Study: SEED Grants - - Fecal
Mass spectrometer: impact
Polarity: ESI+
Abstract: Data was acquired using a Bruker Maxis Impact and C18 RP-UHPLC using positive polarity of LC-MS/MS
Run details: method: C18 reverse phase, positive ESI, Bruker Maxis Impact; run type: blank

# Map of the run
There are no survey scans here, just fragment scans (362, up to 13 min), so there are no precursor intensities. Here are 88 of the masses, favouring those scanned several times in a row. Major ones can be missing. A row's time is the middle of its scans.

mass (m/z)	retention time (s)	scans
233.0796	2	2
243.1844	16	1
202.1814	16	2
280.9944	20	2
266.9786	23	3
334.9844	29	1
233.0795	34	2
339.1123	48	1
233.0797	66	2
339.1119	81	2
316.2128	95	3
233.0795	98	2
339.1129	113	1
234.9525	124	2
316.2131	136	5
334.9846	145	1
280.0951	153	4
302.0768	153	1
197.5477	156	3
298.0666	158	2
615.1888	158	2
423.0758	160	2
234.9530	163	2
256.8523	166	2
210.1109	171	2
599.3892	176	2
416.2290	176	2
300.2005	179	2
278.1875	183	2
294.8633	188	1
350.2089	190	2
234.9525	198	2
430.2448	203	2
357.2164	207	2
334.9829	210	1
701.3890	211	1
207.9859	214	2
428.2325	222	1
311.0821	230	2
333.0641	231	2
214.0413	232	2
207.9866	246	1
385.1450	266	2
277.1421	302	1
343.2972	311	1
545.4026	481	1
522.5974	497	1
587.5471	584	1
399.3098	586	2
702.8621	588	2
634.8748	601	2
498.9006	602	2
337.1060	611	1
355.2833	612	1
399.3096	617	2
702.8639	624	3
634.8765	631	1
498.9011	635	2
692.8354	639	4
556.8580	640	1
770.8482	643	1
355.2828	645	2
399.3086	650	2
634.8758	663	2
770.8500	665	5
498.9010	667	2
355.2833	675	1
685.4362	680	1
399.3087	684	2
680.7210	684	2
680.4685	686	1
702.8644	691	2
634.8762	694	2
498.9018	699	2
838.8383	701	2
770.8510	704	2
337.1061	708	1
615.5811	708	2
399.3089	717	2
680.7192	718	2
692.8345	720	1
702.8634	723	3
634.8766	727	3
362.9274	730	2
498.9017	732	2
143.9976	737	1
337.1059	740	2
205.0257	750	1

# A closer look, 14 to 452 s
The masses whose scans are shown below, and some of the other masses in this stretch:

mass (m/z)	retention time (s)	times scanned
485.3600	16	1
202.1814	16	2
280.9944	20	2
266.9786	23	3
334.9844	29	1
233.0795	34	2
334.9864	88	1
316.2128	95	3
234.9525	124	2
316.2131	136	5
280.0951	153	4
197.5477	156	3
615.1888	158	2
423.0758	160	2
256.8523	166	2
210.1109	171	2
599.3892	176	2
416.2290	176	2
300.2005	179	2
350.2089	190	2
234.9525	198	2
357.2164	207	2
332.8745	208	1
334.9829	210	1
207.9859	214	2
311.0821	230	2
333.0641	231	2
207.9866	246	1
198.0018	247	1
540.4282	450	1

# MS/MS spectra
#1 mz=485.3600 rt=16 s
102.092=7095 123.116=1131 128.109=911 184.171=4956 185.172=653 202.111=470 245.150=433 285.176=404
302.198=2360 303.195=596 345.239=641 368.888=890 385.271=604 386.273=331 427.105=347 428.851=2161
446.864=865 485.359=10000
Tentatively CC1(C)CC(OC(=O)CCC(=O)OC2CC(C)(C)N(CCO)C(C)(C)C2)CC(C)(C)N1CCO or a related isomer (C26H48N2O6, [M+H]+).
Possible structures for C26H48N2O6 [M+H]+ (probability):
- CC1(C)CC(OC(=O)CCC(=O)OC2CC(C)(C)N(CCO)C(C)(C)C2)CC(C)(C)N1CCO, p=30%
- CCON1C(C)(C)CC(OC(=O)CCC(=O)OC2CC(C)(C)N(OCC)C(C)(C)C2)CC1(C)C, p=5%
- not listed, p=65%
Peaks:
- 102.092 = C5H12NO+
- 123.116 = C9H15+
- 184.171 = C11H22NO+
- 245.150 = C11H21N2O4+
- 302.198 = C15H28NO5+ (loss of C11H21NO)
- 303.195 = C14H27N2O5+ (loss of C12H22O)
- 345.239 = C17H33N2O5+ (loss of C9H16O)
- 386.273 = C24H36NO3+
- 485.359 = precursor

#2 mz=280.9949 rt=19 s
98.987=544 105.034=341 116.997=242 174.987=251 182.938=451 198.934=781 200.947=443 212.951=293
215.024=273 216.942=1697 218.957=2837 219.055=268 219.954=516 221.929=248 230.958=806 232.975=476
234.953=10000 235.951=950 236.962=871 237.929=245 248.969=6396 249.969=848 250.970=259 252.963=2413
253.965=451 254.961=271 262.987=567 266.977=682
Reads as inorganic or metal-containing ion.

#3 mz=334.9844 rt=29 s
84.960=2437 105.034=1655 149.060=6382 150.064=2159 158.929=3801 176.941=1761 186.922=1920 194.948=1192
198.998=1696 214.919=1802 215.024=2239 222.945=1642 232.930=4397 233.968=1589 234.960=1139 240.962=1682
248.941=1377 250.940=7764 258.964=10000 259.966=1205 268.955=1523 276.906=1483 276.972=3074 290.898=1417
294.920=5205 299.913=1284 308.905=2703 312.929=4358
Reads as inorganic or metal-containing ion.

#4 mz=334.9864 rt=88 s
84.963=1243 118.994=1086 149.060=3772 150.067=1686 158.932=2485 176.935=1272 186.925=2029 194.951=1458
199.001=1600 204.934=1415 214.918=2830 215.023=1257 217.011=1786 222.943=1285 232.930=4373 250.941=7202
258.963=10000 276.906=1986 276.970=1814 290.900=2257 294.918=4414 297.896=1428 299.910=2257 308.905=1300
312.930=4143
Reads as inorganic or metal-containing ion.

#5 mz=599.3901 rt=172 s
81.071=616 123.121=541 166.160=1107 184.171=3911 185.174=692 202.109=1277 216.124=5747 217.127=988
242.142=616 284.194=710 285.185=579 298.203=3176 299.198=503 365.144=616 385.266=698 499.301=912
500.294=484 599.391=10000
Best ion formula, uncertain: C31H55N2O9+.
Peaks:
- 81.071 = C6H9+
- 166.160 = C11H20N+
- 184.171 = C11H22NO+
- 202.109 = C9H16NO4+
- 216.124 = C10H18NO4+
- 285.185 = C19H25O2+
- 298.203 = C16H28NO4+
- 299.198 = C15H27N2O4+
- 385.266 = C20H37N2O5+
- 599.391 = precursor

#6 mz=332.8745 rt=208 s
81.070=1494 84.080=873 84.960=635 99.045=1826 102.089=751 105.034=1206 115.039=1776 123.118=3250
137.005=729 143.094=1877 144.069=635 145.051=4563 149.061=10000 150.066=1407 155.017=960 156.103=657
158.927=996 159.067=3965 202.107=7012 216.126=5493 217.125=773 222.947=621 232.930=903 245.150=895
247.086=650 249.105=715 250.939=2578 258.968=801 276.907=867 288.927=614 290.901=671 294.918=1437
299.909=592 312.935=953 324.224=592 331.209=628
No formula scored well. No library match.

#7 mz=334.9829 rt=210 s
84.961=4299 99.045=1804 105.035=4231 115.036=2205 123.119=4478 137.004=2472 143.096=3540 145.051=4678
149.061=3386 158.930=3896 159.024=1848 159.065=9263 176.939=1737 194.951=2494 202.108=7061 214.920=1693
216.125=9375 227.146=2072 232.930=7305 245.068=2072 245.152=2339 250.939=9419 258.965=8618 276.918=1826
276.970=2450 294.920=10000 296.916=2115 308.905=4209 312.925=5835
Reads as inorganic or metal-containing ion. A better scan would help confirm this.

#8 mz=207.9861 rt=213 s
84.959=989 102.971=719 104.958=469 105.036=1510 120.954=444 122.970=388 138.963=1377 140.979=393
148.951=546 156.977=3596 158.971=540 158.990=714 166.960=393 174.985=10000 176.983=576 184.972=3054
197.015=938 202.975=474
Reads as inorganic or metal-containing ion.

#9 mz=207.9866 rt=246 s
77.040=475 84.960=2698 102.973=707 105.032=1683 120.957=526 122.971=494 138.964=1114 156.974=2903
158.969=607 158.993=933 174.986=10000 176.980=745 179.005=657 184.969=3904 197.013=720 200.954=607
Reads as inorganic or metal-containing ion.

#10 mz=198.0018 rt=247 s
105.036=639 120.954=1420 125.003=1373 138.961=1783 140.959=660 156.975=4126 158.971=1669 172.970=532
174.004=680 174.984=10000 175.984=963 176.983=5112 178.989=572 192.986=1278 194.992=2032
Reads as inorganic or metal-containing ion.

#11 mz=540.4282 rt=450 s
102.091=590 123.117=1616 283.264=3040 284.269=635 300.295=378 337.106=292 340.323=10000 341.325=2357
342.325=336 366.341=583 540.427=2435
Likely formula C31H57NO6 ([M+H]+, ion C31H58NO6+).
Possible structures for C31H57NO6 [M+H]+ (probability):
- CCCCCCCCCCCCCCCC(=O)OCCN1C(C)(C)CC(OC(=O)CCC(=O)O)CC1(C)C (in silico), p=23%
- not listed, p=77%
Peaks:
- 102.091 = C5H12NO+
- 123.117 = C9H15+
- 283.264 = C18H35O2+
- 340.323 = C21H42NO2+
- 366.341 = C23H44NO2+ (loss of C8H14O4)
- 540.427 = precursor

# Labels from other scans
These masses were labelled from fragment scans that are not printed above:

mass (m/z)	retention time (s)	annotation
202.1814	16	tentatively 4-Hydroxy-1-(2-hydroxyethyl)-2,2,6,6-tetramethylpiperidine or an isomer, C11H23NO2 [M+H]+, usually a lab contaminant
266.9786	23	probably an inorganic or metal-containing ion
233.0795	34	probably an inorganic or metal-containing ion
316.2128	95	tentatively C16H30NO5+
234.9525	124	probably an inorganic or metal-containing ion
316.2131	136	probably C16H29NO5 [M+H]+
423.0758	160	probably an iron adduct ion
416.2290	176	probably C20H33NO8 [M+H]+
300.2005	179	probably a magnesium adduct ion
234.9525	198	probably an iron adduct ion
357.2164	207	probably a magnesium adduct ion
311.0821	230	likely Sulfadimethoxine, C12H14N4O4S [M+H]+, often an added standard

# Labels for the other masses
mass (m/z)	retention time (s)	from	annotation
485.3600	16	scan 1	tentatively CC1(C)CC(OC(=O)CCC(=O)OC2CC(C)(C)N(CCO)C(C)(C)C2)CC(C)(C)N1CCO or an isomer, C26H48N2O6 [M+H]+, usually a lab contaminant
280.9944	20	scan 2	probably an inorganic or metal-containing ion
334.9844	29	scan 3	probably an inorganic or metal-containing ion
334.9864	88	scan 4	probably an inorganic or metal-containing ion
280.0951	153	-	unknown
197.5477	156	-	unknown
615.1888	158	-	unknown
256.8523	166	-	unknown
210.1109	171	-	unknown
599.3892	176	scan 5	tentatively C31H55N2O9+
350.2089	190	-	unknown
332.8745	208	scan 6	unknown
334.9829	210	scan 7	probably an inorganic or metal-containing ion
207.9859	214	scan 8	probably an inorganic or metal-containing ion
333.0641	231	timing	probably [M+Na]+ of the molecule that gives 311.0821 (likely Sulfadimethoxine), often an added standard
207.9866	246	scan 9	probably an inorganic or metal-containing ion
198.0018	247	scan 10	probably an inorganic or metal-containing ion
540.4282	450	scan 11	probably C31H57NO6 [M+H]+

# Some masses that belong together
- At 230 s, 2 masses probably come from one molecule, likely Sulfadimethoxine (C12H14N4O4S), often an added standard: 311.0821 [M+H]+ and 333.0641 [M+Na]+.